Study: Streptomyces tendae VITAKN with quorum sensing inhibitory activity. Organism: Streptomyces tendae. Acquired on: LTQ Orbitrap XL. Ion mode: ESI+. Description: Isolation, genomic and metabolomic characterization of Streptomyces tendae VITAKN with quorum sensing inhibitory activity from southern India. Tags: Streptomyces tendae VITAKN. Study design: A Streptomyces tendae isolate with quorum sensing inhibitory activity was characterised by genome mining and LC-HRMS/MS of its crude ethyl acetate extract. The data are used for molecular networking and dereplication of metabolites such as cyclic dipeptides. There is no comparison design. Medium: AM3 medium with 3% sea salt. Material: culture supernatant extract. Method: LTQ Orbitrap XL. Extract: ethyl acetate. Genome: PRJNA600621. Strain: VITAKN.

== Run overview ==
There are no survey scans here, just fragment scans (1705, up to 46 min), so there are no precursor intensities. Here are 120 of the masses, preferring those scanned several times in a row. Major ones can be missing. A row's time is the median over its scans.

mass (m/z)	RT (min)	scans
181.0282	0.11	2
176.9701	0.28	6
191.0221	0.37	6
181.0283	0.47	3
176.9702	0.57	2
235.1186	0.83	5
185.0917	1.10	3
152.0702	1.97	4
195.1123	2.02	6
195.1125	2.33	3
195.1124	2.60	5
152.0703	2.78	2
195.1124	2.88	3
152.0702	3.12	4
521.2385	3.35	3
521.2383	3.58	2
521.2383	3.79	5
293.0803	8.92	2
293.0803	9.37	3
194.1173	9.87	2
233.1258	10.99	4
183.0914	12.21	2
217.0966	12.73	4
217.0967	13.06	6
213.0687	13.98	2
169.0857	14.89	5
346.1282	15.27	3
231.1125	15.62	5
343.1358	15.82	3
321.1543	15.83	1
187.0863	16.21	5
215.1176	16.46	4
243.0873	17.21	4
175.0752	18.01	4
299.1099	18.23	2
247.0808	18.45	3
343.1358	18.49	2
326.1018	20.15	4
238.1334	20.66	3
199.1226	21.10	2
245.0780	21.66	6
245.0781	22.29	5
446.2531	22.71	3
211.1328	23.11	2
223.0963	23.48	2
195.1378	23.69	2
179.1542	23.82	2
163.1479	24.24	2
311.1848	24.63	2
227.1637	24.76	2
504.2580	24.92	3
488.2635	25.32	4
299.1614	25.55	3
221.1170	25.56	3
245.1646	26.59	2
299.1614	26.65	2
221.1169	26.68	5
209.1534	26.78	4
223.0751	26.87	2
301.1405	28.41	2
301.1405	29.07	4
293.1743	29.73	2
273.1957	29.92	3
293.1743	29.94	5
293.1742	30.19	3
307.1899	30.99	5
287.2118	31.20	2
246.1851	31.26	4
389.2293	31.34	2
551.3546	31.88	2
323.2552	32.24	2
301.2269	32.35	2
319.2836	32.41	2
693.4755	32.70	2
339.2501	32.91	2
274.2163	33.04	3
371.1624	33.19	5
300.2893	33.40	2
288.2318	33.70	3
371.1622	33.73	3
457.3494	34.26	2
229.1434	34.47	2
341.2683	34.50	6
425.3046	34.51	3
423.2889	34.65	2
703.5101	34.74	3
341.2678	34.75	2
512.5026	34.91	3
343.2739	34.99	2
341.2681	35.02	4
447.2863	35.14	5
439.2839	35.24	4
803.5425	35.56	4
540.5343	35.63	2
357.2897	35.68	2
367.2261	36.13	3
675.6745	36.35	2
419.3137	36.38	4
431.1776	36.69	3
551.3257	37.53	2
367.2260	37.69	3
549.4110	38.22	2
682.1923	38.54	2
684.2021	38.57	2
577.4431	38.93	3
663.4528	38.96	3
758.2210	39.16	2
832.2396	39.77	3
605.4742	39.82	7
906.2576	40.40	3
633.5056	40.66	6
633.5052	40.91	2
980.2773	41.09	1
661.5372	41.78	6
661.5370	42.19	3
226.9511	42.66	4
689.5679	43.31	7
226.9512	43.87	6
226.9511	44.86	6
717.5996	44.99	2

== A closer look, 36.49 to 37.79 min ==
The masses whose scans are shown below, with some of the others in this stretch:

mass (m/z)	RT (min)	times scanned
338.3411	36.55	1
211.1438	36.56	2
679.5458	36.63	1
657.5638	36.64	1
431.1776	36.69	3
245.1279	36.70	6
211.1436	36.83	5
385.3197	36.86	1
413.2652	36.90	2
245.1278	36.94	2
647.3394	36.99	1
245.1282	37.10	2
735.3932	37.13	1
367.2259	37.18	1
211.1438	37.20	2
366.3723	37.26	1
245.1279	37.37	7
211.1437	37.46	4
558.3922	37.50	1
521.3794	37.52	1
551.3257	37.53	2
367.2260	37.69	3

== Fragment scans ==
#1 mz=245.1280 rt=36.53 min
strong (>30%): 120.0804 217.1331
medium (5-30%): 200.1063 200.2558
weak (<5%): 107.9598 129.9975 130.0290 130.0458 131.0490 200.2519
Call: Tentatively cyclo(L-Phe-D-Pro), O=C1NC(Cc2ccccc2)C(=O)N2CCCC12 or a related isomer (C14H16N2O2, [M+H]+).
Peak assignments: 120.0804: C8H10N+; 200.1063: C13H14NO+ (CH3NO lost); 217.1331: C13H17N2O+ (CO lost)
Chance of each structure for C14H16N2O2 [M+H]+: cyclo(L-Phe-D-Pro), O=C1NC(Cc2ccccc2)C(=O)N2CCCC12: 0.47; other: 0.53

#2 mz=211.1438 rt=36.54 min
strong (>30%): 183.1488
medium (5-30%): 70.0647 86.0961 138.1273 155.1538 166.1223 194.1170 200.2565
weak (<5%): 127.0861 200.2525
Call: Ion C11H19N2O2+, likely [M+H]+ of C11H18N2O2; structure open.
Peak assignments: 70.0647: C4H8N+; 86.0961: C5H12N+; 127.0861: C6H11N2O+ (C5H8O lost); 138.1273: C9H16N+ (C2H3NO2 lost); 155.1538: C9H19N2+ (C2O2 lost); 166.1223: C10H16NO+ (CH3NO lost); 183.1488: C10H19N2O+ (CO lost); 194.1170: C11H16NO2+ (NH3 lost)

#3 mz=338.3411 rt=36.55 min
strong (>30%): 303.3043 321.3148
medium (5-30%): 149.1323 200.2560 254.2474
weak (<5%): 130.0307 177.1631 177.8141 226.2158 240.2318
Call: The ion is C22H44NO+.
Peak assignments: 149.1323: C11H17+; 177.1631: C13H21+; 226.2158: C14H28NO+; 240.2318: C15H30NO+ (C7H14 lost); 254.2474: C16H32NO+ (C6H12 lost); 303.3043: C22H39+ (H2O + NH3 lost); 321.3148: C22H41O+ (NH3 lost)

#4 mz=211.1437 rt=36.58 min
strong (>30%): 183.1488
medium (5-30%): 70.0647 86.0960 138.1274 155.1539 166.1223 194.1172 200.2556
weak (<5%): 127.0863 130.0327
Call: Ion C11H19N2O2+, likely [M+H]+ of C11H18N2O2; structure open.
Peak assignments: 70.0647: C4H8N+; 86.0960: C5H12N+; 138.1274: C9H16N+ (C2H3NO2 lost); 155.1539: C9H19N2+ (C2O2 lost); 166.1223: C10H16NO+ (CH3NO lost); 183.1488: C10H19N2O+ (CO lost); 194.1172: C11H16NO2+ (NH3 lost)

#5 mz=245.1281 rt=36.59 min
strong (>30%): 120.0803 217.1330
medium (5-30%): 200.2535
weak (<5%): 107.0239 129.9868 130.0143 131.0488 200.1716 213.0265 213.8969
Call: Tentatively cyclo(L-Phe-D-Pro), O=C1NC(Cc2ccccc2)C(=O)N2CCCC12 or a related isomer (C14H16N2O2, [M+H]+).
Peak assignments: 120.0803: C8H10N+; 217.1330: C13H17N2O+ (CO lost)
Chance of each structure for C14H16N2O2 [M+H]+: cyclo(L-Phe-D-Pro), O=C1NC(Cc2ccccc2)C(=O)N2CCCC12: 0.46; other: 0.54

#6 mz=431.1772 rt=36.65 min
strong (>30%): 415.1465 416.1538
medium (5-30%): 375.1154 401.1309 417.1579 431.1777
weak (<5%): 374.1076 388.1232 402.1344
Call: [M+H]+ of C26H26N2O2S; best candidate, uncertain: CC(C)(C)c1ccc2oc(-c3ccc(-c4nc5cc(C(C)(C)C)ccc5o4)s3)nc2c1. Likely class: Benzoxazoles.
Peak assignments: 375.1154: C22H19N2O2S+ (C4H8 lost); 401.1309: C24H21N2O2S+ (C2H6 lost); 415.1465: C25H23N2O2S+ (CH4 lost); 416.1538: C25H24N2O2S+•; 431.1777: C26H27N2O2S+ precursor
Chance of each structure for C26H26N2O2S [M+H]+: CC(C)(C)c1ccc2oc(-c3ccc(-c4nc5cc(C(C)(C)C)ccc5o4)s3)nc2c1: 0.59; CC1(C)CCN2CCC(C)(C)c3c2c1cc1cc(-c2nc4ccccc4s2)c(=O)oc31: 0.05; other: 0.36

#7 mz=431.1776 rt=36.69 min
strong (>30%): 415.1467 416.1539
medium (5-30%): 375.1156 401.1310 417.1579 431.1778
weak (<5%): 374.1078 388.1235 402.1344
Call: [M+H]+ of C26H26N2O2S; best candidate, uncertain: CC(C)(C)c1ccc2oc(-c3ccc(-c4nc5cc(C(C)(C)C)ccc5o4)s3)nc2c1. Likely class: Benzoxazoles.
Peak assignments: 375.1156: C22H19N2O2S+ (C4H8 lost); 401.1310: C24H21N2O2S+ (C2H6 lost); 415.1467: C25H23N2O2S+ (CH4 lost); 416.1539: C25H24N2O2S+•; 431.1778: C26H27N2O2S+ precursor
Chance of each structure for C26H26N2O2S [M+H]+: CC(C)(C)c1ccc2oc(-c3ccc(-c4nc5cc(C(C)(C)C)ccc5o4)s3)nc2c1: 0.59; CC1(C)CCN2CCC(C)(C)c3c2c1cc1cc(-c2nc4ccccc4s2)c(=O)oc31: 0.05; other: 0.36

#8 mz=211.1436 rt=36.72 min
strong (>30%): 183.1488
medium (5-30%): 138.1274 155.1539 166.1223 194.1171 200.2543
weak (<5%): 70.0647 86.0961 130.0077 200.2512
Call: Ion C11H19N2O2+, likely [M+H]+ of C11H18N2O2; structure open.
Peak assignments: 86.0961: C5H12N+; 138.1274: C9H16N+ (C2H3NO2 lost); 155.1539: C9H19N2+ (C2O2 lost); 166.1223: C10H16NO+ (CH3NO lost); 183.1488: C10H19N2O+ (CO lost); 194.1171: C11H16NO2+ (NH3 lost)

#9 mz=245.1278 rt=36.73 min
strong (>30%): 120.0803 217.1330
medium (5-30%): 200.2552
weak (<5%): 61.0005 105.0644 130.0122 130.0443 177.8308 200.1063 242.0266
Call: Tentatively cyclo(L-Phe-D-Pro), O=C1NC(Cc2ccccc2)C(=O)N2CCCC12 or a related isomer (C14H16N2O2, [M+H]+). Likely class: Carboxylic acids and derivatives.
Peak assignments: 120.0803: C8H10N+; 217.1330: C13H17N2O+ (CO lost)
Chance of each structure for C14H16N2O2 [M+H]+: cyclo(L-Phe-D-Pro), O=C1NC(Cc2ccccc2)C(=O)N2CCCC12: 0.46; other: 0.54

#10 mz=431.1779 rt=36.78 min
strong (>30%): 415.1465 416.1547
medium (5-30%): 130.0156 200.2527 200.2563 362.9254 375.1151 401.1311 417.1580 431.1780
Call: [M+H]+ of C26H26N2O2S; best candidate, uncertain: CC(C)(C)c1ccc2oc(-c3ccc(-c4nc5cc(C(C)(C)C)ccc5o4)s3)nc2c1. Likely class: Benzoxazoles.
Peak assignments: 375.1151: C22H19N2O2S+ (C4H8 lost); 401.1311: C24H21N2O2S+ (C2H6 lost); 415.1465: C25H23N2O2S+ (CH4 lost); 416.1547: C25H24N2O2S+•; 431.1780: C26H27N2O2S+ precursor
Chance of each structure for C26H26N2O2S [M+H]+: CC(C)(C)c1ccc2oc(-c3ccc(-c4nc5cc(C(C)(C)C)ccc5o4)s3)nc2c1: 0.56; CC1(C)CCN2CCC(C)(C)c3c2c1cc1cc(-c2nc4ccccc4s2)c(=O)oc31: 0.05; other: 0.39

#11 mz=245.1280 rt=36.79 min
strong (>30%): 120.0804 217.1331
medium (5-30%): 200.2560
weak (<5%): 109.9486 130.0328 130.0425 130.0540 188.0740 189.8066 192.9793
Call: Tentatively cyclo(L-Phe-D-Pro), O=C1NC(Cc2ccccc2)C(=O)N2CCCC12 or a related isomer (C14H16N2O2, [M+H]+).
Peak assignments: 120.0804: C8H10N+; 217.1331: C13H17N2O+ (CO lost)
Chance of each structure for C14H16N2O2 [M+H]+: cyclo(L-Phe-D-Pro), O=C1NC(Cc2ccccc2)C(=O)N2CCCC12: 0.47; other: 0.53

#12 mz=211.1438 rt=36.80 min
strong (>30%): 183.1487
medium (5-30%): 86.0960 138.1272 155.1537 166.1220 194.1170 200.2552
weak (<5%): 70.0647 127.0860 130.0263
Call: Ion C11H19N2O2+, likely [M+H]+ of C11H18N2O2; structure open. Likely class: Carboxylic acids and derivatives.
Peak assignments: 86.0960: C5H12N+; 138.1272: C9H16N+ (C2H3NO2 lost); 155.1537: C9H19N2+ (C2O2 lost); 166.1220: C10H16NO+ (CH3NO lost); 183.1487: C10H19N2O+ (CO lost); 194.1170: C11H16NO2+ (NH3 lost)

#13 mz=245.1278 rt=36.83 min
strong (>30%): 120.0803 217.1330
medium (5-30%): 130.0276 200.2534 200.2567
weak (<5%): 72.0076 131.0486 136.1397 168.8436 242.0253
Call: Tentatively cyclo(L-Phe-D-Pro), O=C1NC(Cc2ccccc2)C(=O)N2CCCC12 or a related isomer (C14H16N2O2, [M+H]+).
Peak assignments: 120.0803: C8H10N+; 217.1330: C13H17N2O+ (CO lost)
Chance of each structure for C14H16N2O2 [M+H]+: cyclo(L-Phe-D-Pro), O=C1NC(Cc2ccccc2)C(=O)N2CCCC12: 0.46; other: 0.54

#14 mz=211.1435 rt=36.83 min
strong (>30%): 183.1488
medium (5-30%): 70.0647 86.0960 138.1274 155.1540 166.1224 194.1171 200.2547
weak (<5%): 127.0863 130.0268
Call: Ion C11H19N2O2+, likely [M+H]+ of C11H18N2O2; structure open. Likely class: Carboxylic acids and derivatives.
Peak assignments: 70.0647: C4H8N+; 86.0960: C5H12N+; 127.0863: C6H11N2O+ (C5H8O lost); 138.1274: C9H16N+ (C2H3NO2 lost); 155.1540: C9H19N2+ (C2O2 lost); 166.1224: C10H16NO+ (CH3NO lost); 183.1488: C10H19N2O+ (CO lost); 194.1171: C11H16NO2+ (NH3 lost)

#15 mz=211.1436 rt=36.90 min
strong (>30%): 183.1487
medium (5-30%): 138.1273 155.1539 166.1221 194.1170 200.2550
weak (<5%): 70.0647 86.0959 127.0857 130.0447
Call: Ion C11H19N2O2+, likely [M+H]+ of C11H18N2O2; structure open.
Peak assignments: 86.0959: C5H12N+; 138.1273: C9H16N+ (C2H3NO2 lost); 155.1539: C9H19N2+ (C2O2 lost); 166.1221: C10H16NO+ (CH3NO lost); 183.1487: C10H19N2O+ (CO lost); 194.1170: C11H16NO2+ (NH3 lost)

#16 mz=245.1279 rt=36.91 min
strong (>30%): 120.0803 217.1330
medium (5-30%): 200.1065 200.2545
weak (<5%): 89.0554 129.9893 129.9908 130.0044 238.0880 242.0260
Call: Tentatively cyclo(L-Phe-D-Pro), O=C1NC(Cc2ccccc2)C(=O)N2CCCC12 or a related isomer (C14H16N2O2, [M+H]+).
Peak assignments: 120.0803: C8H10N+; 200.1065: C13H14NO+ (CH3NO lost); 217.1330: C13H17N2O+ (CO lost)
Chance of each structure for C14H16N2O2 [M+H]+: cyclo(L-Phe-D-Pro), O=C1NC(Cc2ccccc2)C(=O)N2CCCC12: 0.46; other: 0.54

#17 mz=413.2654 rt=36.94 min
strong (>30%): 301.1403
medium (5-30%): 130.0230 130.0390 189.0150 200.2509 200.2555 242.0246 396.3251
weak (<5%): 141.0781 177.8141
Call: Ion formula probably C24H38NaO4+.
Peak assignments: 189.0150: C8H6NaO4+; 301.1403: C16H22NaO4+

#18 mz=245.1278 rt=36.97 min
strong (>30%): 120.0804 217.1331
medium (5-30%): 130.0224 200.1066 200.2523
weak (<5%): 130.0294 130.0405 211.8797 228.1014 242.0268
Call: Tentatively cyclo(L-Phe-D-Pro), O=C1NC(Cc2ccccc2)C(=O)N2CCCC12 or a related isomer (C14H16N2O2, [M+H]+).
Peak assignments: 120.0804: C8H10N+; 200.1066: C13H14NO+ (CH3NO lost); 217.1331: C13H17N2O+ (CO lost)
Chance of each structure for C14H16N2O2 [M+H]+: cyclo(L-Phe-D-Pro), O=C1NC(Cc2ccccc2)C(=O)N2CCCC12: 0.46; other: 0.54

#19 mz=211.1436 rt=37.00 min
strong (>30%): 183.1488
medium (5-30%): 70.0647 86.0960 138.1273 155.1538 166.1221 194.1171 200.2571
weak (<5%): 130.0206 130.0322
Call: Ion C11H19N2O2+, likely [M+H]+ of C11H18N2O2; structure open. Likely class: Carboxylic acids and derivatives.
Peak assignments: 70.0647: C4H8N+; 86.0960: C5H12N+; 138.1273: C9H16N+ (C2H3NO2 lost); 155.1538: C9H19N2+ (C2O2 lost); 166.1221: C10H16NO+ (CH3NO lost); 183.1488: C10H19N2O+ (CO lost); 194.1171: C11H16NO2+ (NH3 lost)

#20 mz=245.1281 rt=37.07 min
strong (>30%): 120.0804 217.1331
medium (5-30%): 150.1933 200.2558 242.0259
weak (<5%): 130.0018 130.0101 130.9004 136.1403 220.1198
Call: The ion is C14H17N2O2+.
Peak assignments: 120.0804: C8H10N+; 217.1331: C13H17N2O+ (CO lost)

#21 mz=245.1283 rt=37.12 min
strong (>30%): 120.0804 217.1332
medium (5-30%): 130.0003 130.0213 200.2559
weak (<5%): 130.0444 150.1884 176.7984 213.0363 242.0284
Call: The ion is C14H17N2O2+.
Peak assignments: 120.0804: C8H10N+; 217.1332: C13H17N2O+ (CO lost)
Chance of each structure for C14H16N2O2 [M+H]+: cyclo(L-Phe-D-Pro), O=C1NC(Cc2ccccc2)C(=O)N2CCCC12: 0.26; other: 0.74

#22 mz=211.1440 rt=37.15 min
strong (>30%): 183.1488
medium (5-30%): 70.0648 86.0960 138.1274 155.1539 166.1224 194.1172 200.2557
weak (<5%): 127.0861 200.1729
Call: Ion C11H19N2O2+, likely [M+H]+ of C11H18N2O2; structure open.
Peak assignments: 70.0648: C4H8N+; 86.0960: C5H12N+; 138.1274: C9H16N+ (C2H3NO2 lost); 155.1539: C9H19N2+ (C2O2 lost); 166.1224: C10H16NO+ (CH3NO lost); 183.1488: C10H19N2O+ (CO lost); 194.1172: C11H16NO2+ (NH3 lost)

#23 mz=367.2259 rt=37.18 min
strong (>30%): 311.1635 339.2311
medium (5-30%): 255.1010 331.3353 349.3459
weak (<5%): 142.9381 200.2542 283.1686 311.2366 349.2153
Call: The ion is C24H31O3+.
Peak assignments: 255.1010: C16H15O3+; 283.1686: C19H23O2+ (C5H8O lost); 311.1635: C20H23O3+ (C4H8 lost); 339.2311: C23H31O2+ (CO lost); 349.2153: C24H29O2+ (H2O lost)

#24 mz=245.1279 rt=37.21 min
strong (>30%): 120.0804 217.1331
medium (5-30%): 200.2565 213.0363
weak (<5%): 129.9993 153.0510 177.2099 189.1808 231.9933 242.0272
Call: The ion is C14H17N2O2+.
Peak assignments: 120.0804: C8H10N+; 217.1331: C13H17N2O+ (CO lost)
Chance of each structure for C14H16N2O2 [M+H]+: cyclo(L-Phe-D-Pro), O=C1NC(Cc2ccccc2)C(=O)N2CCCC12: 0.31; other: 0.69

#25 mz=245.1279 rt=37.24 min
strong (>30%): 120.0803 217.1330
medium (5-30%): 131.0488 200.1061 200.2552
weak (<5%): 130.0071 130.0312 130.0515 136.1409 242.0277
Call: Tentatively cyclo(L-Phe-D-Pro), O=C1NC(Cc2ccccc2)C(=O)N2CCCC12 or a related isomer (C14H16N2O2, [M+H]+).
Peak assignments: 120.0803: C8H10N+; 131.0488: C9H7O+; 200.1061: C13H14NO+ (CH3NO lost); 217.1330: C13H17N2O+ (CO lost)
Chance of each structure for C14H16N2O2 [M+H]+: cyclo(L-Phe-D-Pro), O=C1NC(Cc2ccccc2)C(=O)N2CCCC12: 0.46; other: 0.54

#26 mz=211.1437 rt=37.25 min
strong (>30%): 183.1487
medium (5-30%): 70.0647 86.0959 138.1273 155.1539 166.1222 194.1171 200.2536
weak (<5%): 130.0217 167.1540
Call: Ion C11H19N2O2+, likely [M+H]+ of C11H18N2O2; structure open.
Peak assignments: 70.0647: C4H8N+; 86.0959: C5H12N+; 138.1273: C9H16N+ (C2H3NO2 lost); 155.1539: C9H19N2+ (C2O2 lost); 166.1222: C10H16NO+ (CH3NO lost); 183.1487: C10H19N2O+ (CO lost); 194.1171: C11H16NO2+ (NH3 lost)

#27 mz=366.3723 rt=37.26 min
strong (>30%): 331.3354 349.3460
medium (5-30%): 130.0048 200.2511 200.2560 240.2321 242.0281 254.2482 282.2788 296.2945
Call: Ion formula probably C24H48NO+.
Peak assignments: 240.2321: C15H30NO+; 254.2482: C16H32NO+; 282.2788: C18H36NO+ (C6H12 lost); 296.2945: C19H38NO+ (C5H10 lost); 331.3354: C24H43+ (H2O + NH3 lost); 349.3460: C24H45O+ (NH3 lost)

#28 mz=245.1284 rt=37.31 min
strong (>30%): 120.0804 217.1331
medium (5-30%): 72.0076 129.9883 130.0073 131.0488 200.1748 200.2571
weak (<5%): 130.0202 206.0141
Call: Tentatively cyclo(L-Phe-D-Pro), O=C1NC(Cc2ccccc2)C(=O)N2CCCC12 or a related isomer (C14H16N2O2, [M+H]+).
Peak assignments: 72.0076: C2H2NO2+; 120.0804: C8H10N+; 131.0488: C9H7O+; 217.1331: C13H17N2O+ (CO lost)
Chance of each structure for C14H16N2O2 [M+H]+: cyclo(L-Phe-D-Pro), O=C1NC(Cc2ccccc2)C(=O)N2CCCC12: 0.46; other: 0.54

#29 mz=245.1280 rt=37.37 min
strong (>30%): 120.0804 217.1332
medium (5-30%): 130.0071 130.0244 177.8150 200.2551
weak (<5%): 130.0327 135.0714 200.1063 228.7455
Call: The ion is C14H17N2O2+. A better scan would help confirm this.
Peak assignments: 120.0804: C8H10N+; 200.1063: C13H14NO+ (CH3NO lost); 217.1332: C13H17N2O+ (CO lost)
Chance of each structure for C14H16N2O2 [M+H]+: cyclo(L-Phe-D-Pro), O=C1NC(Cc2ccccc2)C(=O)N2CCCC12: 0.35; CC1C(=O)N2CCCC2C(=O)N1c1ccccc1: 0.07; other: 0.58

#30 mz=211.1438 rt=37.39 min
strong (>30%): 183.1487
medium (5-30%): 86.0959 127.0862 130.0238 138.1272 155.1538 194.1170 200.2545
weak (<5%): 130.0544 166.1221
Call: Ion C11H19N2O2+, likely [M+H]+ of C11H18N2O2; structure open.
Peak assignments: 86.0959: C5H12N+; 127.0862: C6H11N2O+ (C5H8O lost); 138.1272: C9H16N+ (C2H3NO2 lost); 155.1538: C9H19N2+ (C2O2 lost); 166.1221: C10H16NO+ (CH3NO lost); 183.1487: C10H19N2O+ (CO lost); 194.1170: C11H16NO2+ (NH3 lost)

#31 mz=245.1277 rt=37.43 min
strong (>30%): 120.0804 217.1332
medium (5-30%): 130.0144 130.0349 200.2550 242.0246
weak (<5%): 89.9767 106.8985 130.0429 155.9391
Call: The ion is C14H17N2O2+. A better scan would help confirm this.
Peak assignments: 120.0804: C8H10N+; 217.1332: C13H17N2O+ (CO lost)
Chance of each structure for C14H16N2O2 [M+H]+: cyclo(L-Phe-D-Pro), O=C1NC(Cc2ccccc2)C(=O)N2CCCC12: 0.35; CC1C(=O)N2CCCC2C(=O)N1c1ccccc1: 0.07; other: 0.58

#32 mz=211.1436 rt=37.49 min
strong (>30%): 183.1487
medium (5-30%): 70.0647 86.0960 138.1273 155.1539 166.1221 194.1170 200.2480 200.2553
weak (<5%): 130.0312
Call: Ion C11H19N2O2+, likely [M+H]+ of C11H18N2O2; structure open.
Peak assignments: 70.0647: C4H8N+; 86.0960: C5H12N+; 138.1273: C9H16N+ (C2H3NO2 lost); 155.1539: C9H19N2+ (C2O2 lost); 166.1221: C10H16NO+ (CH3NO lost); 183.1487: C10H19N2O+ (CO lost); 194.1170: C11H16NO2+ (NH3 lost)

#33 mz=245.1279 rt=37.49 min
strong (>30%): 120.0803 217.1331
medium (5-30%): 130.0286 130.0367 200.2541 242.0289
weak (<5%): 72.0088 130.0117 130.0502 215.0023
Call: The ion is C14H17N2O2+.
Peak assignments: 72.0088: C2H2NO2+; 120.0803: C8H10N+; 217.1331: C13H17N2O+ (CO lost)
Chance of each structure for C14H16N2O2 [M+H]+: cyclo(L-Phe-D-Pro), O=C1NC(Cc2ccccc2)C(=O)N2CCCC12: 0.43; CC1C(=O)N2CCCC2C(=O)N1c1ccccc1: 0.09; other: 0.48

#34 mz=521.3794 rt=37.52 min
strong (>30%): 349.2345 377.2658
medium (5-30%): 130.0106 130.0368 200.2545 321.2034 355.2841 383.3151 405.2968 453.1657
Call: Ion C29H54NaO6+, likely [M+Na]+ of C29H54O6; structure open.
Peak assignments: 321.2034: C17H30NaO4+; 349.2345: C19H34NaO4+; 355.2841: C21H39O4+; 377.2658: C21H38NaO4+; 383.3151: C23H43O4+; 405.2968: C23H42NaO4+

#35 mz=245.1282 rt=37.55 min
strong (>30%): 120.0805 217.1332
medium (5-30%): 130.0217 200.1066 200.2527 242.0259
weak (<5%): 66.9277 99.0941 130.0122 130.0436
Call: The ion is C14H17N2O2+. A better scan would help confirm this.
Peak assignments: 120.0805: C8H10N+; 200.1066: C13H14NO+ (CH3NO lost); 217.1332: C13H17N2O+ (CO lost)
Chance of each structure for C14H16N2O2 [M+H]+: cyclo(L-Phe-D-Pro), O=C1NC(Cc2ccccc2)C(=O)N2CCCC12: 0.35; CC1C(=O)N2CCCC2C(=O)N1c1ccccc1: 0.07; other: 0.58

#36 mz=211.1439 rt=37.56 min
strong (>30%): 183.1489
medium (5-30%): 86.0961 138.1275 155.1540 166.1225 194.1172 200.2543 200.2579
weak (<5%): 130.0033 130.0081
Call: Ion C11H19N2O2+, likely [M+H]+ of C11H18N2O2; structure open. Likely class: Carboxylic acids and derivatives.
Peak assignments: 86.0961: C5H12N+; 138.1275: C9H16N+ (C2H3NO2 lost); 155.1540: C9H19N2+ (C2O2 lost); 166.1225: C10H16NO+ (CH3NO lost); 183.1489: C10H19N2O+ (CO lost); 194.1172: C11H16NO2+ (NH3 lost)

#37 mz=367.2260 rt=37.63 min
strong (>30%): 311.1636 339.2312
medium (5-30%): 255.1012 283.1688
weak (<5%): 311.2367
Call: The ion is C24H31O3+.
Peak assignments: 255.1012: C16H15O3+; 283.1688: C19H23O2+ (C5H8O lost); 311.1636: C20H23O3+ (C4H8 lost); 339.2312: C23H31O2+ (CO lost)

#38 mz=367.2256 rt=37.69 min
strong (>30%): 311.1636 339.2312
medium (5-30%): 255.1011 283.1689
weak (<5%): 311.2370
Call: The ion is C24H31O3+.
Peak assignments: 255.1011: C16H15O3+; 283.1689: C19H23O2+ (C5H8O lost); 311.1636: C20H23O3+ (C4H8 lost); 339.2312: C23H31O2+ (CO lost)

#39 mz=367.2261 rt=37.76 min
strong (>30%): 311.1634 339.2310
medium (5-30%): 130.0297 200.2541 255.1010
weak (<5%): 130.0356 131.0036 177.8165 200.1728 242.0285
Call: Ion formula probably C24H31O3+.
Peak assignments: 255.1010: C16H15O3+; 311.1634: C20H23O3+ (C4H8 lost); 339.2310: C23H31O2+ (CO lost)

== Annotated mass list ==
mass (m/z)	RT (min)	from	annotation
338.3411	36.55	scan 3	C22H44NO+
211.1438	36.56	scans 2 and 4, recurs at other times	probably C11H18N2O2 [M+H]+ (perhaps background, or a peak's tail)
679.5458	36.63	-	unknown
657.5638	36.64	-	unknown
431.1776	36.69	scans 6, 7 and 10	tentatively CC(C)(C)c1ccc2oc(-c3ccc(-c4nc5cc(C(C)(C)C)ccc5o4)s3)nc2c1, C26H26N2O2S [M+H]+, usually a lab contaminant
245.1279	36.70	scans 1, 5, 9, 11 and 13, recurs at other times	tentatively cyclo(L-Phe-D-Pro) or an isomer, C14H16N2O2 [M+H]+ (perhaps background, or a peak's tail)
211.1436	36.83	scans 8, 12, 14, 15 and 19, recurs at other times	probably C11H18N2O2 [M+H]+ (perhaps background, or a peak's tail)
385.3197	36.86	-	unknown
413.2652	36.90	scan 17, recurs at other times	tentatively C24H38NaO4+ (perhaps background, or a peak's tail)
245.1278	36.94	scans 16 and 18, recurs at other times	tentatively cyclo(L-Phe-D-Pro) or an isomer, C14H16N2O2 [M+H]+ (perhaps background, or a peak's tail)
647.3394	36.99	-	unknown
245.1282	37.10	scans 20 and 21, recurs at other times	C14H17N2O2+ (perhaps background, or a peak's tail)
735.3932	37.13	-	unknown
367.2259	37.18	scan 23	C24H31O3+
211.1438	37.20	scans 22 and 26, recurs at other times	probably C11H18N2O2 [M+H]+ (perhaps background, or a peak's tail)
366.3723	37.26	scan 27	tentatively C24H48NO+
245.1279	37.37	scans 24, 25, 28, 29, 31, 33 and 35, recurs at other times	tentatively cyclo(L-Phe-D-Pro) or an isomer, C14H16N2O2 [M+H]+ (perhaps background, or a peak's tail)
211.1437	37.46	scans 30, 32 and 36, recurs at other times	probably C11H18N2O2 [M+H]+ (perhaps background, or a peak's tail)
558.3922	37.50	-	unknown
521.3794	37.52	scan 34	probably C29H54O6 [M+Na]+
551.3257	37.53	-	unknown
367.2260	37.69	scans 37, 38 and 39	C24H31O3+